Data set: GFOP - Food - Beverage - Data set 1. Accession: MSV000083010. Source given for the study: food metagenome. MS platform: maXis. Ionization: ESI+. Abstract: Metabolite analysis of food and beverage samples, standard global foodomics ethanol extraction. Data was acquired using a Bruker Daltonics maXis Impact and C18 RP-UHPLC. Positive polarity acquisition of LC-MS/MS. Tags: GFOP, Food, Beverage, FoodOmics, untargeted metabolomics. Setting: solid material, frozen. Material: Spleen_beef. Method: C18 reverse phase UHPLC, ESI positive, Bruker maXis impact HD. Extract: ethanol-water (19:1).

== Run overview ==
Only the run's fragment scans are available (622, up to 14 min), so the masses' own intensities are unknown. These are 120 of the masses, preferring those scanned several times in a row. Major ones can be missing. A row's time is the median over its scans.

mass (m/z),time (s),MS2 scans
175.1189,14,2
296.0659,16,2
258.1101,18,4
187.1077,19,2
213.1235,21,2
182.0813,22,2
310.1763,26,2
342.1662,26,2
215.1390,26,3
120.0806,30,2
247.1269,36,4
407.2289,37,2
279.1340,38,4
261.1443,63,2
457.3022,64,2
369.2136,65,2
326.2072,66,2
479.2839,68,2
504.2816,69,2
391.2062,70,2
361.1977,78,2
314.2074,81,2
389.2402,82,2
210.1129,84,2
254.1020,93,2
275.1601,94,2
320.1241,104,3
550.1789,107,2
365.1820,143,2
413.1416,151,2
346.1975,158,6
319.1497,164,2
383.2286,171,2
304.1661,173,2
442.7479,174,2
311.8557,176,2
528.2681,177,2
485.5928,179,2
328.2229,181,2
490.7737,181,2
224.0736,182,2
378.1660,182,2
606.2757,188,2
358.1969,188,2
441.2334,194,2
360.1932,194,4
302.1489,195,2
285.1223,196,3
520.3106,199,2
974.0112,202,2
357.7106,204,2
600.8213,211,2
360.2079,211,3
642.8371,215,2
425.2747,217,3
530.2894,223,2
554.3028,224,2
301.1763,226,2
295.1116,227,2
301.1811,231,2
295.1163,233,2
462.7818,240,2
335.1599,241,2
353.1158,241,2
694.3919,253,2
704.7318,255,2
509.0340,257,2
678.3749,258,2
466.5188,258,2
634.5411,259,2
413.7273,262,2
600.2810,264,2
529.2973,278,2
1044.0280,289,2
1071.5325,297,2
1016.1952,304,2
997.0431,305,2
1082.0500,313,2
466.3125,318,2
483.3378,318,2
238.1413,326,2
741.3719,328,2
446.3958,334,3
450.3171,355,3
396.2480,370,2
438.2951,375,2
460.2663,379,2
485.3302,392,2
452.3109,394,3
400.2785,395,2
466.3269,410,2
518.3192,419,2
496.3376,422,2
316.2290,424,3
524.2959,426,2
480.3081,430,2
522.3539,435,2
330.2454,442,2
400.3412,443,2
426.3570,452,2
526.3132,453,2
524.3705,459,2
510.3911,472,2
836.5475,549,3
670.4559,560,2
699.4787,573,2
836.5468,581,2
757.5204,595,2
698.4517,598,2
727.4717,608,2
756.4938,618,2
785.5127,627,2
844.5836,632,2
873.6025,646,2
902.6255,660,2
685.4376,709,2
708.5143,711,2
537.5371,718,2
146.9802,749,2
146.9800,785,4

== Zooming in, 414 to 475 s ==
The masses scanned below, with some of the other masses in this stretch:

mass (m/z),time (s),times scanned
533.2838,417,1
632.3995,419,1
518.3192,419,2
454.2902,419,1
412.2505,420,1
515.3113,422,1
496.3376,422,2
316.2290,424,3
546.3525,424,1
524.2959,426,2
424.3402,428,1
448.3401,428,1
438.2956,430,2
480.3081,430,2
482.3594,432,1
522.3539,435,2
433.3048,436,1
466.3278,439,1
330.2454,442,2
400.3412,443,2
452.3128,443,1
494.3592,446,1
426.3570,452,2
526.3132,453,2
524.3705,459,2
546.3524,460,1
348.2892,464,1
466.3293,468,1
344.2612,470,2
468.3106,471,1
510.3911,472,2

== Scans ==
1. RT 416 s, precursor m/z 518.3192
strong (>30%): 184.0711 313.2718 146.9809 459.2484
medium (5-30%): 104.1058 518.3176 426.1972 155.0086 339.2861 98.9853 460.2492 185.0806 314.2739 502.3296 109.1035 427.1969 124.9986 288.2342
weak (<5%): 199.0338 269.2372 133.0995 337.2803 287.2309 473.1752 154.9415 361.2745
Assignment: Ion formula C24H50NNaO7P+; adduct and structure open.
Peaks:
m/z 104.1058 C5H14NO+
m/z 146.9809 C2H5NaO4P+
m/z 185.0806 C9H13O4+
m/z 313.2718 C19H37O3+
m/z 459.2484 C21H41NaO7P+
m/z 518.3176 C24H50NNaO7P+ precursor

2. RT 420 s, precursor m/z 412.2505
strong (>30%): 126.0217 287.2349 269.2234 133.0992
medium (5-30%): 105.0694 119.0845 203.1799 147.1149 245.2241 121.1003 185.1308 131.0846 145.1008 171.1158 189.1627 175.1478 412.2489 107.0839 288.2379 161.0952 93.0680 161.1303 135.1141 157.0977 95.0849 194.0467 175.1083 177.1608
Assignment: C22H37NO4S, seen as [M+H]+: FA 20:4 amide of taurine.
Peaks:
m/z 95.0849 C7H11+
m/z 105.0694 C8H9+
m/z 107.0839 C8H11+
m/z 119.0845 C9H11+
m/z 121.1003 C9H13+
m/z 126.0217 C2H8NO3S+
m/z 131.0846 C10H11+
m/z 145.1008 C11H13+
m/z 161.0952 C11H13O+
m/z 171.1158 C13H15+
m/z 175.1478 C13H19+
m/z 185.1308 C14H17+
m/z 189.1627 C14H21+
m/z 194.0467 C6H12NO4S+
m/z 203.1799 C15H23+
m/z 245.2241 C18H29+
m/z 269.2234 C20H29+
m/z 287.2349 C20H31O+
m/z 412.2489 C22H38NO4S+ precursor

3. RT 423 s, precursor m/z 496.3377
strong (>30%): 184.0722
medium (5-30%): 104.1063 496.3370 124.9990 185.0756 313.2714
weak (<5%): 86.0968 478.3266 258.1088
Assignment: Level 3: LPC 16:0 | C24H50NO7P | [M+H]+.
Peaks:
m/z 86.0968 C5H12N+
m/z 104.1063 C5H14NO+
m/z 124.9990 C2H6O4P+
m/z 184.0722 C5H15NO4P+
m/z 313.2714 C19H37O3+
m/z 496.3370 C24H51NO7P+ precursor

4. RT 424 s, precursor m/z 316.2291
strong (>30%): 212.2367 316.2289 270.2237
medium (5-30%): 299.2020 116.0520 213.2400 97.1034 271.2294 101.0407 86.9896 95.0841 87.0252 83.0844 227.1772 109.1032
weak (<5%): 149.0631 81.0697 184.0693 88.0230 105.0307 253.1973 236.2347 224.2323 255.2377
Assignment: Tentatively 2-tridecyl-1,3-thiazolidine-4-carboxylic acid, CCCCCCCCCCCCCC1NC(C(=O)O)CS1 or a related isomer (C17H33NO2S, [M+H]+).
Peaks:
m/z 81.0697 C6H9+
m/z 83.0844 C6H11+
m/z 86.9896 C3H3OS+
m/z 87.0252 C4H7S+
m/z 95.0841 C7H11+
m/z 101.0407 C5H9S+
m/z 116.0520 C5H10NS+
m/z 149.0631 C6H13O2S+
m/z 212.2367 C14H30N+
m/z 270.2237 C16H32NS+
m/z 299.2020 C17H31O2S+
m/z 316.2289 C17H34NO2S+ precursor

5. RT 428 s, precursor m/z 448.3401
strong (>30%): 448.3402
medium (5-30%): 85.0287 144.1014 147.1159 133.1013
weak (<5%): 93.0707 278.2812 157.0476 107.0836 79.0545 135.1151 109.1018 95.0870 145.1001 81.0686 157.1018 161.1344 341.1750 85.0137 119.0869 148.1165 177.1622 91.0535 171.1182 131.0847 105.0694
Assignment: Tentative: CAR 20:4 (C27H45NO4, [M+H]+).
Peaks:
m/z 79.0545 C6H7+
m/z 81.0686 C6H9+
m/z 85.0287 C4H5O2+
m/z 91.0535 C7H7+
m/z 93.0707 C7H9+
m/z 105.0694 C8H9+
m/z 109.1018 C8H13+
m/z 119.0869 C9H11+
m/z 131.0847 C10H11+
m/z 133.1013 C10H13+
m/z 135.1151 C10H15+
m/z 144.1014 C7H14NO2+
m/z 145.1001 C11H13+
m/z 147.1159 C11H15+
m/z 157.1018 C12H13+
m/z 171.1182 C13H15+
m/z 177.1622 C13H21+
m/z 448.3402 C27H46NO4+ precursor

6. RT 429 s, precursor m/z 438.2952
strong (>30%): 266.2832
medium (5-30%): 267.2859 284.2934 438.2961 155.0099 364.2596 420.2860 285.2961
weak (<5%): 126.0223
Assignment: [M+H]+ of C21H44NO6P. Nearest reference: LPE O-16:1; the fit is partial. The chain is known only by its carbons and double bonds.
Peaks:
m/z 155.0099 C3H8O5P+
m/z 266.2832 C18H36N+
m/z 284.2934 C18H38NO+
m/z 364.2596 C18H39NO4P+
m/z 420.2860 C21H43NO5P+
m/z 438.2961 C21H45NO6P+ precursor

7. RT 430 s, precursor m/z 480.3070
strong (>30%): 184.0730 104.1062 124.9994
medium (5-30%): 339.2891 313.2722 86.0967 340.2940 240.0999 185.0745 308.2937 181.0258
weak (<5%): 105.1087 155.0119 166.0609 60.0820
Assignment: Ion formula C23H47NO7P+; adduct and structure open.
Peaks:
m/z 86.0967 C5H12N+
m/z 104.1062 C5H14NO+
m/z 124.9994 C2H6O4P+
m/z 181.0258 C5H10O5P+
m/z 184.0730 C5H15NO4P+
m/z 308.2937 C20H38NO+
m/z 313.2722 C19H37O3+
m/z 339.2891 C21H39O3+

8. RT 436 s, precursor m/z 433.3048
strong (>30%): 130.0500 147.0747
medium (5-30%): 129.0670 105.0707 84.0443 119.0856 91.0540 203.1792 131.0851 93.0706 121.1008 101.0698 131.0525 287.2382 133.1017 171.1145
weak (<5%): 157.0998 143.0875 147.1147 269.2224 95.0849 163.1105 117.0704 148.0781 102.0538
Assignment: FA 20:4 amide of glutamine, C25H40N2O4, [M+H]+ (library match).
Peaks:
m/z 84.0443 C4H6NO+
m/z 91.0540 C7H7+
m/z 93.0706 C7H9+
m/z 95.0849 C7H11+
m/z 101.0698 C4H9N2O+
m/z 102.0538 C4H8NO2+
m/z 105.0707 C8H9+
m/z 117.0704 C9H9+
m/z 119.0856 C9H11+
m/z 121.1008 C9H13+
m/z 129.0670 C5H9N2O2+
m/z 130.0500 C5H8NO3+
m/z 131.0851 C10H11+
m/z 133.1017 C10H13+
m/z 147.0747 C5H11N2O3+
m/z 157.0998 C12H13+
m/z 203.1792 C15H23+
m/z 269.2224 C15H29N2O2+
m/z 287.2382 C20H31O+

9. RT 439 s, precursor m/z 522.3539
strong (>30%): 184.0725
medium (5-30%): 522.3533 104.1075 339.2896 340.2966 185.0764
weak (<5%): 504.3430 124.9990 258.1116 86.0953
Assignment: lysophosphatidylcholine; LPC 18:1; C26H52NO7P; [M+H]+.
Peaks:
m/z 104.1075 C5H14NO+
m/z 124.9990 C2H6O4P+
m/z 184.0725 C5H15NO4P+
m/z 339.2896 C21H39O3+
m/z 504.3430 C26H51NO6P+
m/z 522.3533 C26H53NO7P+ precursor

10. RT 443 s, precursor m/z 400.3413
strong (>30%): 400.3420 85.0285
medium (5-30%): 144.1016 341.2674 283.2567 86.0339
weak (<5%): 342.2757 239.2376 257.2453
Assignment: acylcarnitine; CAR 16:0; C23H45NO4; [M+H]+.
Peaks:
m/z 85.0285 C4H5O2+
m/z 144.1016 C7H14NO2+
m/z 239.2376 C16H31O+
m/z 257.2453 C16H33O2+
m/z 341.2674 C20H37O4+
m/z 400.3420 C23H46NO4+ precursor

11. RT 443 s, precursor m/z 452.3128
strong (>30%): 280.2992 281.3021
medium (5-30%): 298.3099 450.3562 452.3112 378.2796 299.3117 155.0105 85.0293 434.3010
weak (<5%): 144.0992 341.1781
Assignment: [M+H]+ of LPE O-17:1, C22H46NO6P.
Peaks:
m/z 85.0293 C4H5O2+
m/z 155.0105 C3H8O5P+
m/z 280.2992 C19H38N+
m/z 298.3099 C19H40NO+
m/z 378.2796 C19H41NO4P+
m/z 434.3010 C22H45NO5P+
m/z 452.3112 C22H47NO6P+ precursor

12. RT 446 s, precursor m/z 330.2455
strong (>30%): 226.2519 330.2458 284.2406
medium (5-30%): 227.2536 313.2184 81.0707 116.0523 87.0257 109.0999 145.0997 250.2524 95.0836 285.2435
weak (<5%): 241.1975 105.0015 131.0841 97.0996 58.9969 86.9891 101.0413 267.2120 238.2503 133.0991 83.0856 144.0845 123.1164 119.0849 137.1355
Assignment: Ion formula C18H36NO2S+; adduct and structure open.
Peaks:
m/z 81.0707 C6H9+
m/z 87.0257 C4H7S+
m/z 97.0996 C7H13+
m/z 105.0015 C3H5O2S+
m/z 109.0999 C8H13+
m/z 116.0523 C5H10NS+
m/z 131.0841 C10H11+
m/z 145.0997 C11H13+
m/z 226.2519 C15H32N+
m/z 241.1975 C15H29S+
m/z 250.2524 C17H32N+
m/z 284.2406 C17H34NS+
m/z 313.2184 C18H33O2S+
m/z 330.2458 C18H36NO2S+ precursor

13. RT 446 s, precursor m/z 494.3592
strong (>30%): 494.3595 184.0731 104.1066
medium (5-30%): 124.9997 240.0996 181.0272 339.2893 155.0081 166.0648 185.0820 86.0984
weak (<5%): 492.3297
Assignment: Likely formula C25H52NO6P ([M+H]+, ion C25H53NO6P+).
Peaks:
m/z 104.1066 C5H14NO+
m/z 124.9997 C2H6O4P+
m/z 184.0731 C5H15NO4P+
m/z 339.2893 C21H39O3+
m/z 494.3595 C25H53NO6P+ precursor

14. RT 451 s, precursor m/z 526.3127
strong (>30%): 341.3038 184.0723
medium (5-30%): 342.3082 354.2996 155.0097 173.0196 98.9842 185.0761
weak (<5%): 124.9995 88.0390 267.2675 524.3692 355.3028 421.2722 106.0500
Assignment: Tentatively the lipid LPS 18:0 (C24H48NO9P, [M+H]+).
Peaks:
m/z 88.0390 C3H6NO2+
m/z 98.9842 H4O4P+
m/z 124.9995 C2H6O4P+
m/z 155.0097 C3H8O5P+
m/z 173.0196 C3H10O6P+
m/z 184.0723 C5H15NO4P+
m/z 341.3038 C21H41O3+
m/z 354.2996 C21H40NO3+

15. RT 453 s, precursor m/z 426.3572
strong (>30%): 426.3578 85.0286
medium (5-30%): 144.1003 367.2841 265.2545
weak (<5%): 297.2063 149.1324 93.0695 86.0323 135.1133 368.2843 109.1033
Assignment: Lipid: CAR 18:1 (C25H47NO4, [M+H]+).
Peaks:
m/z 85.0286 C4H5O2+
m/z 93.0695 C7H9+
m/z 144.1003 C7H14NO2+
m/z 149.1324 C11H17+
m/z 265.2545 C18H33O+
m/z 297.2063 C17H29O4+
m/z 367.2841 C22H39O4+
m/z 426.3578 C25H48NO4+ precursor

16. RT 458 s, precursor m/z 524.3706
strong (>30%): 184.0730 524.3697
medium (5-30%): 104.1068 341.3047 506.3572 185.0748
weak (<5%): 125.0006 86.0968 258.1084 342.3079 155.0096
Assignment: lysophosphatidylcholine; LPC 18:0; C26H54NO7P; [M+H]+. Branching and the place of the chain on the backbone are not determined.
Peaks:
m/z 104.1068 C5H14NO+
m/z 125.0006 C2H6O4P+
m/z 184.0730 C5H15NO4P+
m/z 341.3047 C21H41O3+
m/z 506.3572 C26H53NO6P+
m/z 524.3697 C26H55NO7P+ precursor

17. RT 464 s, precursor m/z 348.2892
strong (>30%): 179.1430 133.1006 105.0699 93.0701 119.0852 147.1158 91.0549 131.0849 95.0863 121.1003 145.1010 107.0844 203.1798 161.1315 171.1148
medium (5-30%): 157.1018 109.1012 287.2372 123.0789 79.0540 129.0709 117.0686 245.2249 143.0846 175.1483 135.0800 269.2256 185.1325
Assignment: Ion formula C22H38NO2+; adduct and structure open.
Peaks:
m/z 79.0540 C6H7+
m/z 91.0549 C7H7+
m/z 93.0701 C7H9+
m/z 95.0863 C7H11+
m/z 105.0699 C8H9+
m/z 107.0844 C8H11+
m/z 109.1012 C8H13+
m/z 117.0686 C9H9+
m/z 119.0852 C9H11+
m/z 121.1003 C9H13+
m/z 123.0789 C8H11O+
m/z 129.0709 C10H9+
m/z 131.0849 C10H11+
m/z 133.1006 C10H13+
m/z 135.0800 C9H11O+
m/z 143.0846 C11H11+
m/z 145.1010 C11H13+
m/z 147.1158 C11H15+
m/z 157.1018 C12H13+
m/z 161.1315 C12H17+
m/z 175.1483 C13H19+
m/z 179.1430 C12H19O+
m/z 185.1325 C14H17+
m/z 203.1798 C15H23+
m/z 245.2249 C18H29+
m/z 269.2256 C20H29+
m/z 287.2372 C20H31O+

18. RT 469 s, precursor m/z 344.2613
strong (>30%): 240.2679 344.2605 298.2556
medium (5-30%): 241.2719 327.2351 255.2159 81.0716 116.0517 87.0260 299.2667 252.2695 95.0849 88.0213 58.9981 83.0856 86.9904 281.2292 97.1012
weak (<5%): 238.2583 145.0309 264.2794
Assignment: Likely formula C19H37NO2S ([M+H]+, ion C19H38NO2S+). Likely class: Carboxylic acids and derivatives.
Chance of each structure for C19H37NO2S [M+H]+:
CCCCCCCCCCCCCCCC1NC(C(=O)O)CS1 (in silico): 0.21
not listed: 0.79
Peaks:
m/z 83.0856 C6H11+
m/z 86.9904 C3H3OS+
m/z 87.0260 C4H7S+
m/z 88.0213 C3H6NS+
m/z 95.0849 C7H11+
m/z 97.1012 C7H13+
m/z 116.0517 C5H10NS+
m/z 240.2679 C16H34N+
m/z 252.2695 C17H34N+
m/z 255.2159 C16H31S+
m/z 281.2292 C18H33S+
m/z 298.2556 C18H36NS+
m/z 327.2351 C19H35O2S+
m/z 344.2605 C19H38NO2S+ precursor

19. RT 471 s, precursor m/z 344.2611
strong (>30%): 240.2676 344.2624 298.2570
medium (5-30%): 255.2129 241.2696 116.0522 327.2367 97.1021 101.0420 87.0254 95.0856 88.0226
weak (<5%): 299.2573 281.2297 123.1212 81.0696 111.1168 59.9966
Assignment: Likely formula C19H37NO2S ([M+H]+, ion C19H38NO2S+). Likely class: Carboxylic acids and derivatives.
Chance of each structure for C19H37NO2S [M+H]+:
CCCCCCCCCCCCCCCC1NC(C(=O)O)CS1 (in silico): 0.21
not listed: 0.79
Peaks:
m/z 87.0254 C4H7S+
m/z 88.0226 C3H6NS+
m/z 95.0856 C7H11+
m/z 97.1021 C7H13+
m/z 101.0420 C5H9S+
m/z 116.0522 C5H10NS+
m/z 240.2676 C16H34N+
m/z 255.2129 C16H31S+
m/z 298.2570 C18H36NS+
m/z 327.2367 C19H35O2S+
m/z 344.2624 C19H38NO2S+ precursor

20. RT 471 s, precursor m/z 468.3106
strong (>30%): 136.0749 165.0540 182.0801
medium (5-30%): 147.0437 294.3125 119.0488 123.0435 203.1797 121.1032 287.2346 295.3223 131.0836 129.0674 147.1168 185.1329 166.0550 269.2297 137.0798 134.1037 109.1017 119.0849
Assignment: Likely formula C29H41NO4 ([M+H]+, ion C29H42NO4+).
Peaks:
m/z 109.1017 C8H13+
m/z 119.0488 C8H7O+
m/z 119.0849 C9H11+
m/z 123.0435 C7H7O2+
m/z 136.0749 C8H10NO+
m/z 147.0437 C9H7O2+
m/z 147.1168 C11H15+
m/z 165.0540 C9H9O3+
m/z 182.0801 C9H12NO3+
m/z 185.1329 C14H17+
m/z 203.1797 C15H23+
m/z 287.2346 C20H31O+

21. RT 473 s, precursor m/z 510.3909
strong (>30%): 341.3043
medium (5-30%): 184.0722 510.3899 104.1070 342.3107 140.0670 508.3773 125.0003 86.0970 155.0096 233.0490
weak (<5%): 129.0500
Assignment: Likely formula C26H56NO6P ([M+H]+, ion C26H57NO6P+). Likely class: Glycerophospholipids.
Peaks:
m/z 86.0970 C5H12N+
m/z 104.1070 C5H14NO+
m/z 125.0003 C2H6O4P+
m/z 155.0096 C3H8O5P+
m/z 184.0722 C5H15NO4P+
m/z 341.3043 C21H41O3+
m/z 510.3899 C26H57NO6P+ precursor

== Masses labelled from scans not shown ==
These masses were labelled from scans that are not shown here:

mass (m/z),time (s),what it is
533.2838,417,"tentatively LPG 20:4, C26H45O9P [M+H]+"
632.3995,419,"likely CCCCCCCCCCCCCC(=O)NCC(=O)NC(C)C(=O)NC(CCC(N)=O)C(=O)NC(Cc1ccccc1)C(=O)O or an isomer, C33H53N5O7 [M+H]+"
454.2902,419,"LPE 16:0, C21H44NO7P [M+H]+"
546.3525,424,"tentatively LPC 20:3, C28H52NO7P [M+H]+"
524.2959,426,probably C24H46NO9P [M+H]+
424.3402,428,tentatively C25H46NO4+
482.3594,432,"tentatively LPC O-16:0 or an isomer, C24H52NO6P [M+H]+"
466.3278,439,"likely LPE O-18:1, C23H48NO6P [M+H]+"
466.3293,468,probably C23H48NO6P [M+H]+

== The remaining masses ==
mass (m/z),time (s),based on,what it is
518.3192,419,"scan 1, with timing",probably [M+Na]+ of the molecule that gives 496.3376 (LPC 16:0)
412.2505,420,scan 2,"putatively FA 20:4 amide of taurine, C22H37NO4S [M+H]+"
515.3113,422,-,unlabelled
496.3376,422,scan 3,"LPC 16:0, C24H50NO7P [M+H]+"
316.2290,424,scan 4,"tentatively 2-tridecyl-1,3-thiazolidine-4-carboxylic acid or an isomer, C17H33NO2S [M+H]+"
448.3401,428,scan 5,"tentatively CAR 20:4 or an isomer, C27H45NO4 [M+H]+"
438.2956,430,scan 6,"tentatively LPE O-16:1 or an isomer, C21H44NO6P [M+H]+"
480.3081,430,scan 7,C23H47NO7P+
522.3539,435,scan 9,"LPC 18:1, C26H52NO7P [M+H]+"
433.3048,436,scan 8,"putatively FA 20:4 amide of glutamine, C25H40N2O4 [M+H]+"
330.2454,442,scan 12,C18H36NO2S+
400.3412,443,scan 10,"CAR 16:0, C23H45NO4 [M+H]+"
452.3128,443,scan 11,"LPE O-17:1, C22H46NO6P [M+H]+"
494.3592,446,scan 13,probably C25H52NO6P [M+H]+
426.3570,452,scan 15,"CAR 18:1, C25H47NO4 [M+H]+"
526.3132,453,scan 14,"tentatively LPS 18:0, C24H48NO9P [M+H]+"
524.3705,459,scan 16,"LPC 18:0, C26H54NO7P [M+H]+"
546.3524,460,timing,probably [M+Na]+ of the molecule that gives 524.3705 (LPC 18:0)
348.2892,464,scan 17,C22H38NO2+
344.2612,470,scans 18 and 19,probably C19H37NO2S [M+H]+
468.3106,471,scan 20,probably C29H41NO4 [M+H]+
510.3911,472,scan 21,probably C26H56NO6P [M+H]+

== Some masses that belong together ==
- At 422 s, 2 masses probably come from one molecule, LPC 16:0 (C24H50NO7P): 496.3376 [M+H]+ and 518.3192 [M+Na]+.
- At 459 s, 2 masses probably come from one molecule, LPC 18:0 (C26H54NO7P): 524.3705 [M+H]+ and 546.3524 [M+Na]+.